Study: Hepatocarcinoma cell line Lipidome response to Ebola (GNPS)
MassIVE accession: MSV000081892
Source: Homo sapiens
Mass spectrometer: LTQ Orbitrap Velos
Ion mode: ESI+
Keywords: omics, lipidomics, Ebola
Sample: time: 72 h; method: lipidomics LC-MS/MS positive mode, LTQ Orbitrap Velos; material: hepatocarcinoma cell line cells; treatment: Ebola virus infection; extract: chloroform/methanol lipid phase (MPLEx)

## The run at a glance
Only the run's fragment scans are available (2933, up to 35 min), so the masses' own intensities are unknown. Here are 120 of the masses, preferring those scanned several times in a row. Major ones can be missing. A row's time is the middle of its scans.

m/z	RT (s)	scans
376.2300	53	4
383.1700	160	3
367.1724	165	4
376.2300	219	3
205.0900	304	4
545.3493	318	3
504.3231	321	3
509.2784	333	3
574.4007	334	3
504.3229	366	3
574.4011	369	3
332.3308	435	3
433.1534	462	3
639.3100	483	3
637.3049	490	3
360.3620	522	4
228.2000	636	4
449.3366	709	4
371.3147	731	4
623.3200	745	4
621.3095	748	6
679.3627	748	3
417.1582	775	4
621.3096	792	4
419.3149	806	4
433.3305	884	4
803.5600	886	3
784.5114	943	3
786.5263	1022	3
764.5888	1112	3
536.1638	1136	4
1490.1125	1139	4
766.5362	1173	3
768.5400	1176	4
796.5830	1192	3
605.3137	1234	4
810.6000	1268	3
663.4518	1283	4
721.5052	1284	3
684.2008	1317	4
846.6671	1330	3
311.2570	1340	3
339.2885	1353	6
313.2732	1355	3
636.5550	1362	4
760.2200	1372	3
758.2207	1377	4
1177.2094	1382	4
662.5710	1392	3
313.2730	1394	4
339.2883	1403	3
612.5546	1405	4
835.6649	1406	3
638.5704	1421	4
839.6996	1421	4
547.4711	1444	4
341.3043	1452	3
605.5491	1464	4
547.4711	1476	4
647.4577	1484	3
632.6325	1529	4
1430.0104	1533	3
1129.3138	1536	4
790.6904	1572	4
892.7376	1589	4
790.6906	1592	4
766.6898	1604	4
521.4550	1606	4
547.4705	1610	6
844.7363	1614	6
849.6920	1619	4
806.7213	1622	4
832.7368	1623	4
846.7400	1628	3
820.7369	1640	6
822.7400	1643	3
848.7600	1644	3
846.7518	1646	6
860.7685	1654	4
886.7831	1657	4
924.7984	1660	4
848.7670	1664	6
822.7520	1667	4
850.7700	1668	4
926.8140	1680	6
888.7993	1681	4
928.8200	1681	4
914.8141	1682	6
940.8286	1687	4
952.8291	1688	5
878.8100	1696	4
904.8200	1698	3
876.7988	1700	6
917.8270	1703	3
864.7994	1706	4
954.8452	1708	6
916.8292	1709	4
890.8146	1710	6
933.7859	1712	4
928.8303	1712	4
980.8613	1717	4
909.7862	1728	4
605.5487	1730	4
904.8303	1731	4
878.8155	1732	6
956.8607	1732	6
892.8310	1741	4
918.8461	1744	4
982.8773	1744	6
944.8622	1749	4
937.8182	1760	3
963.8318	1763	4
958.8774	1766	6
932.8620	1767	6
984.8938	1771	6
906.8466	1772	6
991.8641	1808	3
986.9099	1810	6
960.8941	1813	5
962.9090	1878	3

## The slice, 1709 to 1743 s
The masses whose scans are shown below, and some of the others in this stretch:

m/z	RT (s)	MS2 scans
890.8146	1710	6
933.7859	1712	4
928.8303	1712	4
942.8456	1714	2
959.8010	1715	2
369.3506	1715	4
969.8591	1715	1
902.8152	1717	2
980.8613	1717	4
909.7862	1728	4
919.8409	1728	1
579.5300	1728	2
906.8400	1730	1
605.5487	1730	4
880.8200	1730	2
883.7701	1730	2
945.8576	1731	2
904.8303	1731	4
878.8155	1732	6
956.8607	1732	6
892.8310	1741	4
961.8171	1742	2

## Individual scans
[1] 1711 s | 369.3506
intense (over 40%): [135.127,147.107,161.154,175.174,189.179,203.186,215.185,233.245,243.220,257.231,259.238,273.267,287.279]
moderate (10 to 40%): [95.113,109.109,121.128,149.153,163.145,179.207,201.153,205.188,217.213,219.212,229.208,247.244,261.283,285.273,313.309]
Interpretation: Ion formula C27H45+; adduct and structure open. A better scan would help confirm this. Some main peaks are unassigned, so the spectrum may be mixed.

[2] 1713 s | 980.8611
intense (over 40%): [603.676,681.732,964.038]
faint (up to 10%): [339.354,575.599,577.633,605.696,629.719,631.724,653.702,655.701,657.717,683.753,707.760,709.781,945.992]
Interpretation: Tentative composition C63H114NO6+. Some main peaks are unassigned, so the spectrum may be mixed.

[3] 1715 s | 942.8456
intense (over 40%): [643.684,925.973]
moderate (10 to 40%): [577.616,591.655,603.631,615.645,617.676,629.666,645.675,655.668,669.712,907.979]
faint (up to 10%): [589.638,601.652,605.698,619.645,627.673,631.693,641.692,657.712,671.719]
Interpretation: Tentative composition C60H112NO6+.

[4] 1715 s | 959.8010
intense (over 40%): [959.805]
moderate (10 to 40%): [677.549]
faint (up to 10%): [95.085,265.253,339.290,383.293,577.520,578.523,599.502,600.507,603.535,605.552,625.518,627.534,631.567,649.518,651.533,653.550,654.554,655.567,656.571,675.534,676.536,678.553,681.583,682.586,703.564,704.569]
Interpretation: Tentative composition C61H108NaO6+.
Peak formulas, by exact mass:
  95.085: C7H11+
  265.253: C18H33O+
  339.290: C21H39O3+
  383.293: C24H40NaO2+
  577.520: C37H69O4+
  603.535: C39H71O4+
  605.552: C39H73O4+
  631.567: C41H75O4+
  655.567: C43H75O4+
  675.534: C43H72NaO4+
  681.583: C45H77O4+
  703.564: C45H76NaO4+
  959.805: C61H108NaO6+ (precursor)

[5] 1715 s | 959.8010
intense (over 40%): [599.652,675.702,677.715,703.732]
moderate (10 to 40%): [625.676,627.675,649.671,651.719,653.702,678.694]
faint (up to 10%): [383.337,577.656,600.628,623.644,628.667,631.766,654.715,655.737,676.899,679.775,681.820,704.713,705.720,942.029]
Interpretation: Tentative composition C61H108NaO6+.
Peak formulas, by exact mass:
  675.702: C46H91O2+
  677.715: C46H93O2+
  703.732: C48H95O2+

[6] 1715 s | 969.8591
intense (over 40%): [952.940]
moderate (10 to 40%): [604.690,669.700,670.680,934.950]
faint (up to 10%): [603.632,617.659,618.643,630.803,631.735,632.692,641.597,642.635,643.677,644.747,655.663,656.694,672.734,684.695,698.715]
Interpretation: Tentative composition C61H113N2O6+. This ion alone may not settle the call. Some main peaks are unassigned, so the spectrum may be mixed.

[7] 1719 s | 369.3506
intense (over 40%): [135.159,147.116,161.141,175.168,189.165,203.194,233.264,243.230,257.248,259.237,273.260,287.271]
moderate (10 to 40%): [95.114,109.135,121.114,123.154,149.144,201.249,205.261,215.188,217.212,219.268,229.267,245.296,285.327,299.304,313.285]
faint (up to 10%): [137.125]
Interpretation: Tentative composition C27H45+. A better scan would help confirm this. Some main peaks are unassigned, so the spectrum may be mixed.

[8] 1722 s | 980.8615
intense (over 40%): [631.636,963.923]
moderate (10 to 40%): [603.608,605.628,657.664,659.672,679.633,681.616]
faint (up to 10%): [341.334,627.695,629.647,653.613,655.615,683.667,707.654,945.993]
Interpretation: Tentative composition C63H114NO6+.

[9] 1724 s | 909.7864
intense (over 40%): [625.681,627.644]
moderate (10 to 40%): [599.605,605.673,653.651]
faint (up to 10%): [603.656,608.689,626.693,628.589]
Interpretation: Ion formula C57H106NaO6+; adduct and structure open. A better scan would help confirm this.

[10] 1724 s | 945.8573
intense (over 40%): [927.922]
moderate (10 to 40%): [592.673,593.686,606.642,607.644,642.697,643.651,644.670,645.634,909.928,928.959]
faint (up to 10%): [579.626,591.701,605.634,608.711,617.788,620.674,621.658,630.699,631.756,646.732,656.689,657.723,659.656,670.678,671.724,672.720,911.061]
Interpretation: Tentative composition C59H113N2O6+. This ion alone may not settle the call.

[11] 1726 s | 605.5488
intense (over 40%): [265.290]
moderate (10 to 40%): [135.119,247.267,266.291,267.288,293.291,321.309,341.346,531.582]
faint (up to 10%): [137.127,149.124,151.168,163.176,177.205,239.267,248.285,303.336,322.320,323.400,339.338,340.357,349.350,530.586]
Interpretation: Tentative composition C39H73O4+.

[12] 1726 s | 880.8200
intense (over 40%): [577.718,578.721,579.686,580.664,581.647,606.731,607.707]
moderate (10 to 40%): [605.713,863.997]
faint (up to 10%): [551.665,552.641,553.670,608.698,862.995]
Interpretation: Tentative composition C55H108NO6+. The selected precursor is its M+2 isotope peak.

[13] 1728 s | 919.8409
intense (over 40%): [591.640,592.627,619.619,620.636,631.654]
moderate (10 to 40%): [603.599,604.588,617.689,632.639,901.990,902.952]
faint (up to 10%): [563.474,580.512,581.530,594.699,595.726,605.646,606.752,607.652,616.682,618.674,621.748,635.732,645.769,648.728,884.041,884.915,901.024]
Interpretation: Tentative composition C57H111N2O6+. This ion alone may not settle the call.

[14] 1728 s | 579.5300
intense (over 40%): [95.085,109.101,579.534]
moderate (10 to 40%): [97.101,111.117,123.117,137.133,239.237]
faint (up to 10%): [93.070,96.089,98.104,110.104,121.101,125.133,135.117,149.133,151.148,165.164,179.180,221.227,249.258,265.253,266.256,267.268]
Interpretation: Tentative composition C37H71O4+.
Peak formulas, by exact mass:
  95.085: C7H11+
  97.101: C7H13+
  109.101: C8H13+
  111.117: C8H15+
  121.101: C9H13+
  123.117: C9H15+
  125.133: C9H17+
  135.117: C10H15+
  137.133: C10H17+
  151.148: C11H19+
  165.164: C12H21+
  221.227: C16H29+
  239.237: C16H31O+
  249.258: C18H33+
  267.268: C18H35O+
  579.534: C37H71O4+ (precursor)

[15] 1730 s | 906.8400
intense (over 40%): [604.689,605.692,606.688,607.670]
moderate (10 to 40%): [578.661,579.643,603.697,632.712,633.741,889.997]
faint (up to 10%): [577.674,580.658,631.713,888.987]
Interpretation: Tentative composition C57H110NO6+. The selected precursor is its M+2 isotope peak.

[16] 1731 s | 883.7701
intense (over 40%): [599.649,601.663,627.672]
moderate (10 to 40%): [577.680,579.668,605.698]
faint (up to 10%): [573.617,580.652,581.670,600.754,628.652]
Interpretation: C55H104NaO6+; most likely C55H104O6 as [M+Na]+. No structure assigned. Likely class: Glycerolipids. A better scan would help confirm this.
Peak formulas, by exact mass:
  599.649: C43H83+
  601.663: C43H85+
  605.698: C43H89+

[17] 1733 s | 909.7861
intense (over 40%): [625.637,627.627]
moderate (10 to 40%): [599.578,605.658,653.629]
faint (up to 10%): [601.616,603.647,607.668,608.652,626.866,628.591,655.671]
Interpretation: C57H106NaO6+; most likely C57H106O6 as [M+Na]+. No structure assigned. Likely class: Glycerolipids. A better scan would help confirm this.
Peak formulas, by exact mass:
  605.658: C42H85O+
  627.627: C40H83O4+
  655.671: C44H88NaO+

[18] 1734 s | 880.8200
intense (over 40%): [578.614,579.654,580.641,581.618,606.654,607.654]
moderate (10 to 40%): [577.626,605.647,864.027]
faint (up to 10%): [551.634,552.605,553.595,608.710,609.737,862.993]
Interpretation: Tentative composition C55H108NO6+. The selected precursor is its M+2 isotope peak.

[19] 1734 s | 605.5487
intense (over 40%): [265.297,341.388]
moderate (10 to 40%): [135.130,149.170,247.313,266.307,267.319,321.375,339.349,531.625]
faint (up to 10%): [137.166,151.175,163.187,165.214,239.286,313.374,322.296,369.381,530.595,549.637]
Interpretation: Tentative composition C39H73O4+. A better scan would help confirm this. Some main peaks are unassigned, so the spectrum may be mixed.

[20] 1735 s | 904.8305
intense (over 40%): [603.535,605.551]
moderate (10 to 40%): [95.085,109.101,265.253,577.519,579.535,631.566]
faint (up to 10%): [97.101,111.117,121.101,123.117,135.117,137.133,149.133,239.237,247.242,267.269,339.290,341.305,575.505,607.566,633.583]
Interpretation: Elutes with scan 17, and together they fit one molecule, C57H106O6, as [M+Na]+ there and [M+NH4]+ here. Level 3: TG 54:2 | C57H106O6 | [M+NH4]+. Sum composition; the individual chains are not resolved.
Peak formulas, by exact mass:
  95.085: C7H11+
  97.101: C7H13+
  109.101: C8H13+
  111.117: C8H15+
  121.101: C9H13+
  123.117: C9H15+
  135.117: C10H15+
  137.133: C10H17+
  149.133: C11H17+
  247.242: C18H31+
  265.253: C18H33O+
  267.269: C18H35O+
  339.290: C21H39O3+
  341.305: C21H41O3+
  577.519: C37H69O4+
  579.535: C37H71O4+
  603.535: C39H71O4+
  605.551: C39H73O4+
  607.566: C39H75O4+
  631.566: C41H75O4+
  633.583: C41H77O4+

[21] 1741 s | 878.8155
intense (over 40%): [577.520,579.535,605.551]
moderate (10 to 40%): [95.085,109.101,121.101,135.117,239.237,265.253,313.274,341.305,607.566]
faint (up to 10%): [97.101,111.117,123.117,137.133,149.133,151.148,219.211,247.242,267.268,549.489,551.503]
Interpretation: Elutes with scan 16, and together they fit one molecule, C55H104O6, as [M+Na]+ there and [M+NH4]+ here. Lipid: TG 52:1 (C55H104O6, [M+NH4]+).
Peak formulas, by exact mass:
  95.085: C7H11+
  97.101: C7H13+
  109.101: C8H13+
  111.117: C8H15+
  121.101: C9H13+
  123.117: C9H15+
  135.117: C10H15+
  137.133: C10H17+
  149.133: C11H17+
  239.237: C16H31O+
  247.242: C18H31+
  265.253: C18H33O+
  267.268: C18H35O+
  313.274: C19H37O3+
  341.305: C21H41O3+
  549.489: C35H65O4+
  551.503: C35H67O4+
  577.520: C37H69O4+
  579.535: C37H71O4+
  605.551: C39H73O4+
  607.566: C39H75O4+

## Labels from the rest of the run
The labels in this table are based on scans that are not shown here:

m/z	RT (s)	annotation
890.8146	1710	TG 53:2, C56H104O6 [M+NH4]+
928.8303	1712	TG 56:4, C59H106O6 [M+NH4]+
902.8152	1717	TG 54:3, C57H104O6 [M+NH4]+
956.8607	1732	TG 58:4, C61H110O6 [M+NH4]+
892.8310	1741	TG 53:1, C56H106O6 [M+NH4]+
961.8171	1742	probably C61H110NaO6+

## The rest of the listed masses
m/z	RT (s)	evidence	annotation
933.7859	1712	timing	probably [M+Na]+ of the molecule that gives 928.8303 (TG 56:4)
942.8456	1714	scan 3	tentatively C60H112NO6+
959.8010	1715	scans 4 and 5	tentatively C61H108NaO6+
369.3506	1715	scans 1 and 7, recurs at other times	probably C27H45+ (the spectrum may be mixed) (perhaps background, or a peak's tail)
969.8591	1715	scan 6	tentatively C61H113N2O6+ (the spectrum may be mixed)
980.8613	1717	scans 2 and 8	tentatively C63H114NO6+ (the spectrum may be mixed)
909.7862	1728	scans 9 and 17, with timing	probably [M+Na]+ of the molecule that gives 904.8303 (TG 54:2)
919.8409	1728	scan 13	tentatively C57H111N2O6+
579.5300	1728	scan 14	tentatively C37H71O4+
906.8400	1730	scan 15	perhaps an isotope peak of C57H110NO6+
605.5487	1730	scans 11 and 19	tentatively C39H73O4+
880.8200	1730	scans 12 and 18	perhaps an isotope peak of C55H108NO6+
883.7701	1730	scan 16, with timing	probably [M+Na]+ of the molecule that gives 878.8155 (TG 52:1)
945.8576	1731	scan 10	tentatively C59H113N2O6+
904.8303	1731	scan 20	TG 54:2, C57H106O6 [M+NH4]+
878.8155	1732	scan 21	TG 52:1, C55H104O6 [M+NH4]+

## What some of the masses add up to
- At 1712 s, 2 masses probably come from one molecule, TG 56:4 (C59H106O6): 928.8303 [M+NH4]+ and 933.7859 [M+Na]+.
- At 1731 s, 2 masses probably come from one molecule, TG 54:2 (C57H106O6): 904.8303 [M+NH4]+ and 909.7862 [M+Na]+.
- At 1732 s, 2 masses probably come from one molecule, TG 52:1 (C55H104O6): 878.8155 [M+NH4]+ and 883.7701 [M+Na]+.